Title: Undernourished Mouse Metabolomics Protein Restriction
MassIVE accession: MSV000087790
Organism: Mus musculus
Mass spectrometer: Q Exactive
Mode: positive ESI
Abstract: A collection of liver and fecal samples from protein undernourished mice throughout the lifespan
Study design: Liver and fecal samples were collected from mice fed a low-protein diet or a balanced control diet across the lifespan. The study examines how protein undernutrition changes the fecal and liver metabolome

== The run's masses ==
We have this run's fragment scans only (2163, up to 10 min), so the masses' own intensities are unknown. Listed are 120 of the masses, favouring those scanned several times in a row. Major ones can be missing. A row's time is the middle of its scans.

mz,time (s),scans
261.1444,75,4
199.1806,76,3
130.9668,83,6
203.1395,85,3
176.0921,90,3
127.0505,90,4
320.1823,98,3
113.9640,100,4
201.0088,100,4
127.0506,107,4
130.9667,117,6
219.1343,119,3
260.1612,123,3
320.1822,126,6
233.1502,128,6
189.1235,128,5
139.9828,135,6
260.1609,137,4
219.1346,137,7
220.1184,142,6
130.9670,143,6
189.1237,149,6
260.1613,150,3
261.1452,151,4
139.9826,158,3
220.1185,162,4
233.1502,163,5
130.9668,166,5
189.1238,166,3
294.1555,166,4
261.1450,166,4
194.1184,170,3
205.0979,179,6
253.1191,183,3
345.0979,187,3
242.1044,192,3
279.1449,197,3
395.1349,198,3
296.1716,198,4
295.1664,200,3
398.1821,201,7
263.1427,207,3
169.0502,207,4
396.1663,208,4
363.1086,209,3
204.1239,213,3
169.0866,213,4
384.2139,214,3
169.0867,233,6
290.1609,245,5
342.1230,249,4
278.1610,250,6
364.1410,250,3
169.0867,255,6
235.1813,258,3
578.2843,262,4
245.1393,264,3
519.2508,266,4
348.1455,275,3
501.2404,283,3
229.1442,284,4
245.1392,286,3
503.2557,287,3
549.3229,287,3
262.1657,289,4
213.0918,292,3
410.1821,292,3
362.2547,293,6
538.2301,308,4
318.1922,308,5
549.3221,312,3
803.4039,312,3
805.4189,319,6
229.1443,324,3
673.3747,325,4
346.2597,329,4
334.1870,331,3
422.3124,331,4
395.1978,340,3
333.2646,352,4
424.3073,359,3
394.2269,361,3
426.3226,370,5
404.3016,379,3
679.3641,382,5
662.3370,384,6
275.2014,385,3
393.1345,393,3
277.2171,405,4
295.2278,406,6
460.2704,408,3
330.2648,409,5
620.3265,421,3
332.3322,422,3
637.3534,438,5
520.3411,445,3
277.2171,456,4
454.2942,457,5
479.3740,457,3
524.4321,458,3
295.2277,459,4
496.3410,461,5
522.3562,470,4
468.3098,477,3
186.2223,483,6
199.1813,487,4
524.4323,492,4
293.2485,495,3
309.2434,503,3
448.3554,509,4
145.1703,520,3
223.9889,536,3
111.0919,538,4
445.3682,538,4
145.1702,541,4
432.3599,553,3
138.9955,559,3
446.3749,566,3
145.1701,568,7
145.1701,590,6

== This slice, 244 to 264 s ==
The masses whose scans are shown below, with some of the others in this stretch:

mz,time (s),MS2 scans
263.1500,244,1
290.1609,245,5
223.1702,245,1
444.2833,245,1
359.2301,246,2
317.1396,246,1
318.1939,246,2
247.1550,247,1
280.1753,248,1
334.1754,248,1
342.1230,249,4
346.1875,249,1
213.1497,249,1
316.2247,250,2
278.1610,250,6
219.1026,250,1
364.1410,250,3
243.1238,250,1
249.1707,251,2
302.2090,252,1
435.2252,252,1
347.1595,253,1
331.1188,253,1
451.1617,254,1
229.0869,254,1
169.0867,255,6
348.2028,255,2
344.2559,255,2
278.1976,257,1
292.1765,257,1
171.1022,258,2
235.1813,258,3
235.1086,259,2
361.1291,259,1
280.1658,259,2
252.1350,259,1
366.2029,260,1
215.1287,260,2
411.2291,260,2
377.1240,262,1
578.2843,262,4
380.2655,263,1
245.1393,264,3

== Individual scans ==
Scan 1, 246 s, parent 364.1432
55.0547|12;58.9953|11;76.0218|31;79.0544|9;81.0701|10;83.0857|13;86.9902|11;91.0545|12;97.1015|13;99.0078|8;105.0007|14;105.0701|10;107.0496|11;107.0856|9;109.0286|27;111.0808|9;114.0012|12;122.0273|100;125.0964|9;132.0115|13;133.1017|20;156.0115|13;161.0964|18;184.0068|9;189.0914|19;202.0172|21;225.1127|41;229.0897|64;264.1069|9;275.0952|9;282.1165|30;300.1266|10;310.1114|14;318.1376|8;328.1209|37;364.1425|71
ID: C15H26NO7S+; most likely C15H25NO7S as [M+H]+. No structure assigned. (p = 0.94). Class: Carboxylic acids and derivatives.
Peak formulas, by exact mass: 364.1425: C15H26NO7S+ (precursor) | 328.1209: C15H22NO5S+ (2 H2O lost) | 318.1376: C14H24NO5S+ (CH2O2 lost) | 310.1114: C15H20NO4S+ (3 H2O lost) | 300.1266: C14H22NO4S+ (CH2O2 + H2O lost) | 282.1165: C14H20NO3S+ | 275.0952: C12H19O5S+ (C3H7NO2 lost) | 264.1069: C14H18NO2S+ | 229.0897: C11H17O3S+ (C4H9NO4 lost) | 225.1127: C12H17O4+ (C3H9NO3S lost) | 202.0172: C7H8NO4S+ (C8H18O3 lost) | 189.0914: C12H13O2+ | 184.0068: C7H6NO3S+ | 161.0964: C11H13O+ | 156.0115: C6H6NO2S+ | 133.1017: C10H13+ | 132.0115: C4H6NO2S+ | 125.0964: C8H13O+ | 122.0273: C3H8NO2S+ | 114.0012: C4H4NOS+ | 111.0808: C7H11O+ | 109.0286: C6H5O2+ | 107.0856: C8H11+ | 107.0496: C7H7O+ | 105.0701: C8H9+ | 105.0007: C3H5O2S+ | 99.0078: C4H3O3+ | 97.1015: C7H13+ | 91.0545: C7H7+ | 86.9902: C3H3OS+ | 83.0857: C6H11+ | 81.0701: C6H9+ | 79.0544: C6H7+ | 76.0218: C2H6NS+ | 58.9953: C2H3S+ | 55.0547: C4H7+

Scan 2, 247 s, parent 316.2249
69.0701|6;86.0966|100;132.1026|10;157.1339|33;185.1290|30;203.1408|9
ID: C15H30N3O4+; most likely C15H29N3O4 as [M+H]+. No structure assigned. (p = 1.00).
Possible structures for C15H29N3O4 [M+H]+ (probability): Leu-Ala-Leu, CC(C)CC(N)C(=O)NC(C)C(=O)NC(CC(C)C)C(=O)O: 13% | something else: 87%
Peak formulas, by exact mass: 185.1290: C9H17N2O2+ (C6H13NO2 lost) | 157.1339: C8H17N2O+ (C7H13NO3 lost) | 132.1026: C6H14NO2+ (C9H16N2O2 lost) | 86.0966: C5H12N+ | 69.0701: C5H9+

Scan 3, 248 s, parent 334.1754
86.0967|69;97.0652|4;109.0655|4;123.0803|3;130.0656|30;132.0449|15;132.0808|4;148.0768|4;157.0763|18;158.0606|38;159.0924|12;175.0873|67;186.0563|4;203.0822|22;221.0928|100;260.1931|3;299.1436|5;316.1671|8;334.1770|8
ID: C17H24N3O4+; most likely C17H23N3O4 as [M+H]+. No structure assigned. (p = 0.95).
Possible structures for C17H23N3O4 [M+H]+ (probability): CC(C)CC(N)C(=O)NC(CC1C(=O)Nc2ccccc21)C(=O)O (in silico): 11% | something else: 89%
Peak formulas, by exact mass: 334.1770: C17H24N3O4+ (precursor) | 316.1671: C17H22N3O3+ (H2O lost) | 221.0928: C11H13N2O3+ (C6H11NO lost) | 203.0822: C11H11N2O2+ (C6H13NO2 lost) | 175.0873: C10H11N2O+ (C7H13NO3 lost) | 159.0924: C10H11N2+ (C7H13NO4 lost) | 158.0606: C10H8NO+ (C7H16N2O3 lost) | 157.0763: C10H9N2+ (C7H15NO4 lost) | 148.0768: C9H10NO+ (C8H14N2O3 lost) | 132.0449: C8H6NO+ | 130.0656: C9H8N+ | 109.0655: C7H9O+ | 97.0652: C6H9O+ | 86.0967: C5H12N+

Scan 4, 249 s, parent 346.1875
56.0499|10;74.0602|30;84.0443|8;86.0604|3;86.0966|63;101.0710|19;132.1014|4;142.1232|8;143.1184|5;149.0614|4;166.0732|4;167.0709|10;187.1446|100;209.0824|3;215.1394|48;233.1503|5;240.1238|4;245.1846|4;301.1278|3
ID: Low-mass fragments fit 167.0709 C9H11O3+, 143.1184 C7H15N2O+, 142.1232 C8H16NO+, 101.0710 C4H9N2O+, 86.0966 C5H12N+, 84.0443 C4H6NO+, 74.0602 C3H8NO+, 56.0499 C3H6N+.

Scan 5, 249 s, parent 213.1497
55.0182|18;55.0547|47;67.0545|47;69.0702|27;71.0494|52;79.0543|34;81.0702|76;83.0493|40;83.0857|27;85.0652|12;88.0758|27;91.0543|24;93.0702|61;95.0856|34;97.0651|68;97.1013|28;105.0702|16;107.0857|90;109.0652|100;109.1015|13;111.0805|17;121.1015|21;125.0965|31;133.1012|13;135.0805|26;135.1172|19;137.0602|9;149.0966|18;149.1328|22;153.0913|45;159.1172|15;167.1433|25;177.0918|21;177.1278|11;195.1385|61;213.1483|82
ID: Composition C12H21O3+; not identified further. May be an in-source fragment. (p = 1.00).
Peak formulas, by exact mass: 213.1483: C12H21O3+ (precursor) | 195.1385: C12H19O2+ (H2O lost) | 177.1278: C12H17O+ (2 H2O lost) | 167.1433: C11H19O+ (CH2O2 lost) | 159.1172: C12H15+ (3 H2O lost) | 153.0913: C9H13O2+ (C3H8O lost) | 149.1328: C11H17+ (CH2O2 + H2O lost) | 149.0966: C10H13O+ | 135.1172: C10H15+ (C2H6O3 lost) | 135.0805: C9H11O+ | 133.1012: C10H13+ | 125.0965: C8H13O+ (C4H8O2 lost) | 121.1015: C9H13+ (C3H8O3 lost) | 111.0805: C7H11O+ (C5H10O2 lost) | 109.1015: C8H13+ (C4H8O3 lost) | 109.0652: C7H9O+ (C5H12O2 lost) | 107.0857: C8H11+ (C4H10O3 lost) | 105.0702: C8H9+ | 97.1013: C7H13+ (C5H8O3 lost) | 97.0651: C6H9O+ (C6H12O2 lost) | 95.0856: C7H11+ (C5H10O3 lost) | 93.0702: C7H9+ (C5H12O3 lost) | 91.0543: C7H7+ | 85.0652: C5H9O+ (C7H12O2 lost) | 83.0857: C6H11+ (C6H10O3 lost) | 83.0493: C5H7O+ (C7H14O2 lost) | 81.0702: C6H9+ (C6H12O3 lost) | 79.0543: C6H7+ (C6H14O3 lost) | 71.0494: C4H7O+ (C8H14O2 lost) | 69.0702: C5H9+ (C7H12O3 lost) | 67.0545: C5H7+ (C7H14O3 lost) | 55.0547: C4H7+ (C8H14O3 lost) | 55.0182: C3H3O+ (C9H18O2 lost)

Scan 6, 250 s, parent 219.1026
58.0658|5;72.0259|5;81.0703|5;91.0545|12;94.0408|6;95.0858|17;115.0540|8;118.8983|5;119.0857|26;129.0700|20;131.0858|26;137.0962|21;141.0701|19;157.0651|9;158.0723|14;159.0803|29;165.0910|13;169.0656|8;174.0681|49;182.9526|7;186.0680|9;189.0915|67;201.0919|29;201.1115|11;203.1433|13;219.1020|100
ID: Composition C13H15O3+; not identified further. (p = 1.00).
Peak formulas, by exact mass: 219.1020: C13H15O3+ (precursor) | 201.0919: C13H13O2+ (H2O lost) | 189.0915: C12H13O2+ (CH2O lost) | 186.0680: C12H10O2+• | 174.0681: C11H10O2+• | 169.0656: C12H9O+ | 165.0910: C10H13O2+ (C3H2O lost) | 159.0803: C11H11O+ (C2H4O2 lost) | 158.0723: C11H10O+• | 157.0651: C11H9O+ (C2H6O2 lost) | 141.0701: C11H9+ (C2H6O3 lost) | 137.0962: C9H13O+ (C4H2O2 lost) | 131.0858: C10H11+ (C3H4O3 lost) | 129.0700: C10H9+ (C3H6O3 lost) | 119.0857: C9H11+ (C4H4O3 lost) | 115.0540: C9H7+ (C4H8O3 lost) | 95.0858: C7H11+ (C6H4O3 lost) | 91.0545: C7H7+ (C6H8O3 lost) | 81.0703: C6H9+ (C7H6O3 lost)

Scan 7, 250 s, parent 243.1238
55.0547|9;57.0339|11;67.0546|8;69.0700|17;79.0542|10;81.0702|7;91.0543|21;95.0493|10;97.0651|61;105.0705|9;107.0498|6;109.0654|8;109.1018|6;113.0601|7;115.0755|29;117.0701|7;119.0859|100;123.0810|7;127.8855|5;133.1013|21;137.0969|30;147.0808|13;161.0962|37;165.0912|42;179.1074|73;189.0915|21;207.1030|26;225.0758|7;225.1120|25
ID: C12H19O5+; most likely C12H18O5 as [M+H]+. No structure assigned. (p = 0.86).
Peak formulas, by exact mass: 225.1120: C12H17O4+ (H2O lost) | 207.1030: C12H15O3+ (2 H2O lost) | 189.0915: C12H13O2+ (3 H2O lost) | 179.1074: C11H15O2+ (CH2O2 + H2O lost) | 165.0912: C10H13O2+ (C2H6O3 lost) | 161.0962: C11H13O+ | 147.0808: C10H11O+ | 137.0969: C9H13O+ (C3H6O4 lost) | 133.1013: C10H13+ (C2H6O5 lost) | 123.0810: C8H11O+ (C4H8O4 lost) | 119.0859: C9H11+ (C3H8O5 lost) | 117.0701: C9H9+ | 115.0755: C6H11O2+ (C6H8O3 lost) | 113.0601: C6H9O2+ (C6H10O3 lost) | 109.1018: C8H13+ (C4H6O5 lost) | 109.0654: C7H9O+ (C5H10O4 lost) | 107.0498: C7H7O+ (C5H12O4 lost) | 105.0705: C8H9+ (C4H10O5 lost) | 97.0651: C6H9O+ (C6H10O4 lost) | 95.0493: C6H7O+ (C6H12O4 lost) | 91.0543: C7H7+ (C5H12O5 lost) | 81.0702: C6H9+ (C6H10O5 lost) | 79.0542: C6H7+ (C6H12O5 lost) | 69.0700: C5H9+ (C7H10O5 lost) | 67.0546: C5H7+ (C7H12O5 lost) | 57.0339: C3H5O+ (C9H14O4 lost) | 55.0547: C4H7+ (C8H12O5 lost)

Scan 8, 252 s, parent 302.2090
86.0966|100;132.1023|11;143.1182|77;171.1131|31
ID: C14H28N3O4+; most likely C14H27N3O4 as [M+H]+. No structure assigned. (p = 0.98).
Possible structures for C14H27N3O4 [M+H]+ (probability): Gly-Ile-Ile, CCC(C)C(NC(=O)C(NC(=O)CN)C(C)CC)C(=O)O: 17% | Gly-Leu-Ile, CCC(C)C(NC(=O)C(CC(C)C)NC(=O)CN)C(=O)O: 5% | Gly-Ile-Leu, CCC(C)C(NC(=O)CN)C(=O)NC(CC(C)C)C(=O)O: 4% | something else: 74%
Peak formulas, by exact mass: 171.1131: C8H15N2O2+ (C6H13NO2 lost) | 143.1182: C7H15N2O+ (C7H13NO3 lost) | 132.1023: C6H14NO2+ (C8H14N2O2 lost) | 86.0966: C5H12N+

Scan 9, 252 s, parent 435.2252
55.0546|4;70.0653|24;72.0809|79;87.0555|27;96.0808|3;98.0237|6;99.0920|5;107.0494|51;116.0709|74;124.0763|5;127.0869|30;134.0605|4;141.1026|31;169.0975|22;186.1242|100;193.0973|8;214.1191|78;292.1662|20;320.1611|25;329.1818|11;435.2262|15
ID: C21H31N4O6+; most likely C21H30N4O6 as [M+H]+. No structure assigned. (p = 0.97). Class: Carboxylic acids and derivatives.
Peak formulas, by exact mass: 435.2262: C21H31N4O6+ (precursor) | 329.1818: C14H25N4O5+ (C7H6O lost) | 320.1611: C16H22N3O4+ (C5H9NO2 lost) | 292.1662: C15H22N3O3+ (C6H9NO3 lost) | 214.1191: C9H16N3O3+ | 193.0973: C10H13N2O2+ | 186.1242: C8H16N3O2+ | 169.0975: C8H13N2O2+ | 141.1026: C7H13N2O+ | 127.0869: C6H11N2O+ | 124.0763: C7H10NO+ | 116.0709: C5H10NO2+ | 107.0494: C7H7O+ | 99.0920: C5H11N2+ | 98.0237: C4H4NO2+ | 87.0555: C3H7N2O+ | 72.0809: C4H10N+ | 70.0653: C4H8N+ | 55.0546: C4H7+

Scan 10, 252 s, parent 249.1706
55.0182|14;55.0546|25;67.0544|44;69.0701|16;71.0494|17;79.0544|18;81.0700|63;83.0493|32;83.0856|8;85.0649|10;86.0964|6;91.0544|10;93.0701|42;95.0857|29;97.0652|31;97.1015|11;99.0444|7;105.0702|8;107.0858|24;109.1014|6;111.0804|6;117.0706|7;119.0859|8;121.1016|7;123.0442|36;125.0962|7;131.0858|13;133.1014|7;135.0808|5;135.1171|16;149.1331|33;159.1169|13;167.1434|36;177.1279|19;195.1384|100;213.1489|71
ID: C12H25O5+; most likely C12H24O5 as [M+H]+. No structure assigned. (p = 1.00).
Possible structures for C12H24O5 [M+H]+ (probability): O=C(O)CCCCCCCCC(O)C(O)CO (in silico): 9% | O=C(O)CCCCCCCC(O)C(O)CCO (in silico): 3% | something else: 88%
Peak formulas, by exact mass: 213.1489: C12H21O3+ (2 H2O lost) | 195.1384: C12H19O2+ (3 H2O lost) | 177.1279: C12H17O+ | 167.1434: C11H19O+ | 159.1169: C12H15+ | 149.1331: C11H17+ | 135.1171: C10H15+ | 135.0808: C9H11O+ | 133.1014: C10H13+ | 131.0858: C10H11+ | 125.0962: C8H13O+ | 123.0442: C7H7O2+ | 121.1016: C9H13+ | 119.0859: C9H11+ | 117.0706: C9H9+ | 111.0804: C7H11O+ | 109.1014: C8H13+ | 107.0858: C8H11+ | 105.0702: C8H9+ | 99.0444: C5H7O2+ | 97.1015: C7H13+ (C5H12O5 lost) | 97.0652: C6H9O+ | 95.0857: C7H11+ | 93.0701: C7H9+ | 91.0544: C7H7+ | 85.0649: C5H9O+ (C7H16O4 lost) | 83.0856: C6H11+ (C6H14O5 lost) | 83.0493: C5H7O+ | 81.0700: C6H9+ | 79.0544: C6H7+ | 71.0494: C4H7O+ (C8H18O4 lost) | 69.0701: C5H9+ (C7H16O5 lost) | 67.0544: C5H7+ | 55.0546: C4H7+ (C8H18O5 lost) | 55.0182: C3H3O+

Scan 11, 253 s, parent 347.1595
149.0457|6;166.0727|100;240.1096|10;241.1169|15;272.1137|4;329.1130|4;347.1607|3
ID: Best ion formula, uncertain: C18H23N2O5+. A better scan would help confirm this.

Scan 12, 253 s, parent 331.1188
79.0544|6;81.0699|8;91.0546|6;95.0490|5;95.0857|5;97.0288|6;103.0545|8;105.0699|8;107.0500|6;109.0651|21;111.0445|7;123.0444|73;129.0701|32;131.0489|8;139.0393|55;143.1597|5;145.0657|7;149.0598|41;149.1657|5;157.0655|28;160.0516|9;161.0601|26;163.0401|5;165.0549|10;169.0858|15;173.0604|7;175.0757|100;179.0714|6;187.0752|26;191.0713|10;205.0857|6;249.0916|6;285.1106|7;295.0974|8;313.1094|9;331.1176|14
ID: C18H19O6+; most likely C18H18O6 as [M+H]+. No structure assigned. (p = 0.82).
Possible structures for C18H18O6 [M+H]+ (probability): sesamin dicatechol, Oc1ccc(C2OCC3C(c4ccc(O)c(O)c4)OCC23)cc1O: 25% | 3,4-bis[(3,4-dihydroxyphenyl)methyl]oxolan-2-one, O=C1OCC(Cc2ccc(O)c(O)c2)C1Cc1ccc(O)c(O)c1: 4% | something else: 71%
Peak formulas, by exact mass: 331.1176: C18H19O6+ (precursor) | 295.0974: C18H15O4+ (2 H2O lost) | 249.0916: C17H13O2+ | 205.0857: C12H13O3+ (C6H6O3 lost) | 191.0713: C11H11O3+ (C7H8O3 lost) | 187.0752: C12H11O2+ (C6H8O4 lost) | 179.0714: C10H11O3+ (C8H8O3 lost) | 175.0757: C11H11O2+ (C7H8O4 lost) | 173.0604: C11H9O2+ (C7H10O4 lost) | 169.0858: C9H13O3+ (C9H6O3 lost) | 165.0549: C9H9O3+ (C9H10O3 lost) | 163.0401: C9H7O3+ (C9H12O3 lost) | 161.0601: C10H9O2+ (C8H10O4 lost) | 157.0655: C11H9O+ (C7H10O5 lost) | 149.0598: C9H9O2+ (C9H10O4 lost) | 145.0657: C10H9O+ (C8H10O5 lost) | 139.0393: C7H7O3+ (C11H12O3 lost) | 131.0489: C9H7O+ | 129.0701: C10H9+ | 123.0444: C7H7O2+ | 111.0445: C6H7O2+ | 109.0651: C7H9O+ | 107.0500: C7H7O+ | 105.0699: C8H9+ | 103.0545: C8H7+ | 97.0288: C5H5O2+ | 95.0857: C7H11+ | 95.0490: C6H7O+ | 91.0546: C7H7+ | 81.0699: C6H9+ | 79.0544: C6H7+

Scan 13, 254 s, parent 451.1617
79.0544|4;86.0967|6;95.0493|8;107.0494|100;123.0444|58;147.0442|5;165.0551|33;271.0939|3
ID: C22H27O10+; most likely C22H26O10 as [M+H]+. No structure assigned. (p = 0.85).
Possible structures for C22H26O10 [M+H]+ (probability): Asebotin, COc1cc(O)c(C(=O)CCc2ccc(O)cc2)c(OC2OC(CO)C(O)C(O)C2O)c1: 8% | COc1ccc(CCC(=O)c2c(O)cc(O)cc2OC2OC(CO)C(O)C(O)C2O)cc1: 6% | something else: 86%
Peak formulas, by exact mass: 165.0551: C9H9O3+ | 147.0442: C9H7O2+ | 123.0444: C7H7O2+ | 107.0494: C7H7O+ | 95.0493: C6H7O+

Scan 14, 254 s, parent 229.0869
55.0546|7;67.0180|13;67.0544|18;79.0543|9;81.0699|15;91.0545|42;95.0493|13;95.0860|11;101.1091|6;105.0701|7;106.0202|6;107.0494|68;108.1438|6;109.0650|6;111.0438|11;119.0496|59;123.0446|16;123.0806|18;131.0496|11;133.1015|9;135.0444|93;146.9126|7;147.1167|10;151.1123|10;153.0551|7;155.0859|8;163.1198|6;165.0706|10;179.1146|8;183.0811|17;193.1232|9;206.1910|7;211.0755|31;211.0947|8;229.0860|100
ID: Composition C14H13O3+; not identified further. (p = 1.00).
Possible structures for C14H12O3 [M+H]+ (probability): 5-[(E)-2-(2-hydroxyphenyl)ethenyl]benzene-1,3-diol, Oc1cc(O)cc(C=Cc2ccccc2O)c1: 20% | Resveratrol, Oc1ccc(C=Cc2cc(O)cc(O)c2)cc1: 13% | 4-[(E)-2-(4-hydroxyphenyl)ethenyl]benzene-1,2-diol, Oc1ccc(C=Cc2ccc(O)c(O)c2)cc1: 7% | 4-[(E)-2-(4-hydroxyphenyl)ethenyl]benzene-1,3-diol, Oc1ccc(C=Cc2ccc(O)cc2O)cc1: 5% | 2-[(E)-2-(4-hydroxyphenyl)ethenyl]benzene-1,3-diol, Oc1ccc(C=Cc2c(O)cccc2O)cc1: 5% | something else: 50%
Peak formulas, by exact mass: 229.0860: C14H13O3+ (precursor) | 211.0755: C14H11O2+ (H2O lost) | 183.0811: C13H11O+ (CH2O2 lost) | 165.0706: C13H9+ (CH2O2 + H2O lost) | 155.0859: C12H11+ (C2H2O3 lost) | 153.0551: C8H9O3+ (C6H4 lost) | 135.0444: C8H7O2+ (C6H6O lost) | 131.0496: C9H7O+ (C5H6O2 lost) | 123.0446: C7H7O2+ (C7H6O lost) | 119.0496: C8H7O+ (C6H6O2 lost) | 111.0438: C6H7O2+ (C8H6O lost) | 109.0650: C7H9O+ (C7H4O2 lost) | 107.0494: C7H7O+ (C7H6O2 lost) | 105.0701: C8H9+ (C6H4O3 lost) | 95.0493: C6H7O+ (C8H6O2 lost) | 91.0545: C7H7+ (C7H6O3 lost) | 81.0699: C6H9+ (C8H4O3 lost) | 79.0543: C6H7+ (C8H6O3 lost) | 67.0544: C5H7+ (C9H6O3 lost) | 67.0180: C4H3O+ (C10H10O2 lost) | 55.0546: C4H7+ (C10H6O3 lost)

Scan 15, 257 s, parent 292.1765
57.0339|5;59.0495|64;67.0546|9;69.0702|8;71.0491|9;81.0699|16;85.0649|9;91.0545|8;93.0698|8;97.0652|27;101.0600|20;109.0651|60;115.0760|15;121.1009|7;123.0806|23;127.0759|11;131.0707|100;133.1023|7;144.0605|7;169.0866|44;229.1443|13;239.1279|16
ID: C13H26NO6+; most likely C13H22O6 as [M+NH4]+. No structure assigned. (p = 0.77).
Peak formulas, by exact mass: 239.1279: C13H19O4+ (2 H2O + NH3 lost) | 229.1443: C12H21O4+ (CH5NO2 lost) | 133.1023: C10H13+ | 131.0707: C6H11O3+ (C7H15NO3 lost) | 127.0759: C7H11O2+ (C6H15NO4 lost) | 123.0806: C8H11O+ | 121.1009: C9H13+ | 115.0760: C6H11O2+ (C7H15NO4 lost) | 109.0651: C7H9O+ | 101.0600: C5H9O2+ (C8H17NO4 lost) | 97.0652: C6H9O+ (C7H17NO5 lost) | 93.0698: C7H9+ | 91.0545: C7H7+ | 85.0649: C5H9O+ | 81.0699: C6H9+ | 71.0491: C4H7O+ | 69.0702: C5H9+ | 67.0546: C5H7+ | 59.0495: C3H7O+ | 57.0339: C3H5O+

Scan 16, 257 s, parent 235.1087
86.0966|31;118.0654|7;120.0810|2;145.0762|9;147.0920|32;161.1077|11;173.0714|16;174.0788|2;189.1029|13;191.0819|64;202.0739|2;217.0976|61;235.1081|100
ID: Composition C12H15N2O3+; not identified further. (p = 1.00).
Peak formulas, by exact mass: 235.1081: C12H15N2O3+ (precursor) | 217.0976: C12H13N2O2+ (H2O lost) | 191.0819: C10H11N2O2+ (C2H4O lost) | 189.1029: C11H13N2O+ (CH2O2 lost) | 173.0714: C10H9N2O+ (C2H6O2 lost) | 161.1077: C10H13N2+ (C2H2O3 lost) | 147.0920: C9H11N2+ (C3H4O3 lost) | 145.0762: C9H9N2+ (C3H6O3 lost) | 118.0654: C8H8N+ (C4H7NO3 lost)

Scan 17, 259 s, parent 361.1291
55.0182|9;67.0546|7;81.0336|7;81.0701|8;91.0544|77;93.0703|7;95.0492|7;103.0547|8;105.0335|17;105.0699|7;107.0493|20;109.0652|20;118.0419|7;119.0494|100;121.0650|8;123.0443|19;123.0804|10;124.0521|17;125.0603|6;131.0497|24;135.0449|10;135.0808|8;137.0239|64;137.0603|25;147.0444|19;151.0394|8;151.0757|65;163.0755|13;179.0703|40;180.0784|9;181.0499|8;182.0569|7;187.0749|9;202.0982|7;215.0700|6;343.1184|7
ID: Composition C19H21O7+; not identified further. (p = 0.95).
Peak formulas, by exact mass: 343.1184: C19H19O6+ (H2O lost) | 215.0700: C13H11O3+ (C6H10O4 lost) | 187.0749: C12H11O2+ (C7H10O5 lost) | 181.0499: C9H9O4+ (C10H12O3 lost) | 179.0703: C10H11O3+ (C9H10O4 lost) | 163.0755: C10H11O2+ (C9H10O5 lost) | 151.0757: C9H11O2+ | 151.0394: C8H7O3+ | 147.0444: C9H7O2+ | 137.0603: C8H9O2+ | 137.0239: C7H5O3+ | 135.0808: C9H11O+ | 135.0449: C8H7O2+ | 131.0497: C9H7O+ | 125.0603: C7H9O2+ | 124.0521: C7H8O2+• | 123.0804: C8H11O+ | 123.0443: C7H7O2+ | 121.0650: C8H9O+ | 119.0494: C8H7O+ | 109.0652: C7H9O+ | 107.0493: C7H7O+ | 105.0699: C8H9+ | 105.0335: C7H5O+ | 103.0547: C8H7+ | 95.0492: C6H7O+ | 93.0703: C7H9+ | 91.0544: C7H7+ | 81.0701: C6H9+ | 81.0336: C5H5O+ | 67.0546: C5H7+ | 55.0182: C3H3O+

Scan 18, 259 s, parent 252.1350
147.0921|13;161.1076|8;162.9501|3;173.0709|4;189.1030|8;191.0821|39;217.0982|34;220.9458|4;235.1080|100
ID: Composition C12H18N3O3+; not identified further. (p = 0.91).
Peak formulas, by exact mass: 235.1080: C12H15N2O3+ (NH3 lost) | 217.0982: C12H13N2O2+ (H2O + NH3 lost) | 191.0821: C10H11N2O2+ (C2H7NO lost) | 189.1030: C11H13N2O+ (CH5NO2 lost) | 173.0709: C10H9N2O+ | 161.1076: C10H13N2+ (C2H5NO3 lost) | 147.0921: C9H11N2+ (C3H7NO3 lost)

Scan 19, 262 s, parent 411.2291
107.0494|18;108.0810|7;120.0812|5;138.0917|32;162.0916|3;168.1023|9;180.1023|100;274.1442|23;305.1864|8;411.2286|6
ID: C24H31N2O4+; most likely C24H30N2O4 as [M+H]+. No structure assigned. (p = 0.89).
Peak formulas, by exact mass: 411.2286: C24H31N2O4+ (precursor) | 305.1864: C17H25N2O3+ (C7H6O lost) | 274.1442: C16H20NO3+ (C8H11NO lost) | 180.1023: C10H14NO2+ | 168.1023: C9H14NO2+ | 138.0917: C8H12NO+ | 120.0812: C8H10N+ | 108.0810: C7H10N+ | 107.0494: C7H7O+

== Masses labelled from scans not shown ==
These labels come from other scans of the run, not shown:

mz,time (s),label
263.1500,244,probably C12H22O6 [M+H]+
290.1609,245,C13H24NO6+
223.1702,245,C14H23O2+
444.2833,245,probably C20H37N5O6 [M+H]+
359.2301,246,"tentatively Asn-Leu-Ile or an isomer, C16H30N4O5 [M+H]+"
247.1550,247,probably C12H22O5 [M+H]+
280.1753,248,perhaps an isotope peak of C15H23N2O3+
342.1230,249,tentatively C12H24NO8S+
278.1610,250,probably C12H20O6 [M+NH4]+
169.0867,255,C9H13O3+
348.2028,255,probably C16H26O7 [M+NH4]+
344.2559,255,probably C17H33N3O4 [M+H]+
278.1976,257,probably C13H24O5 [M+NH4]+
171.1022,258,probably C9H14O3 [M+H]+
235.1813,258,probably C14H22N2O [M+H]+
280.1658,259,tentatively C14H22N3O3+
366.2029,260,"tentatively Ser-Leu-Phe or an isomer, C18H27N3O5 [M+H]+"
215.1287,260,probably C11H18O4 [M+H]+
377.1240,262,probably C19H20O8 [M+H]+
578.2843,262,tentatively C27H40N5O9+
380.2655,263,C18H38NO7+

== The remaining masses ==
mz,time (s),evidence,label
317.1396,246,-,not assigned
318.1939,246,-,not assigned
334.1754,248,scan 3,probably C17H23N3O4 [M+H]+
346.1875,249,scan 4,not assigned
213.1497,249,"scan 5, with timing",probably [M+H-2H2O]+ of the molecule that gives 249.1707 (C12H24O5)
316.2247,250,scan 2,probably C15H29N3O4 [M+H]+
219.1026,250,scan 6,C13H15O3+
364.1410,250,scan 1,probably C15H25NO7S [M+H]+
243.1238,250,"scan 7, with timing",probably [M+H-H2O]+ of the molecule that gives 278.1610 (C12H20O6)
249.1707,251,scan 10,probably C12H24O5 [M+H]+
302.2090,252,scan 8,probably C14H27N3O4 [M+H]+
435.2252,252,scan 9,probably C21H30N4O6 [M+H]+
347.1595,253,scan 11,tentatively C18H23N2O5+
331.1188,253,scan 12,probably C18H18O6 [M+H]+
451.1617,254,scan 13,probably C22H26O10 [M+H]+
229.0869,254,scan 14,C14H13O3+
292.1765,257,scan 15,probably C13H22O6 [M+NH4]+
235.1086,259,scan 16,C12H15N2O3+
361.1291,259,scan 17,C19H21O7+
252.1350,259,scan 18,C12H18N3O3+
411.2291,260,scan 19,probably C24H30N2O4 [M+H]+
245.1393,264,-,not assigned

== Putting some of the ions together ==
- At 250 s, 2 masses probably come from one molecule, C12H20O6: 278.1610 [M+NH4]+ and 243.1238 [M+H-H2O]+.
- At 251 s, 2 masses probably come from one molecule, C12H24O5: 249.1707 [M+H]+ and 213.1497 [M+H-2H2O]+.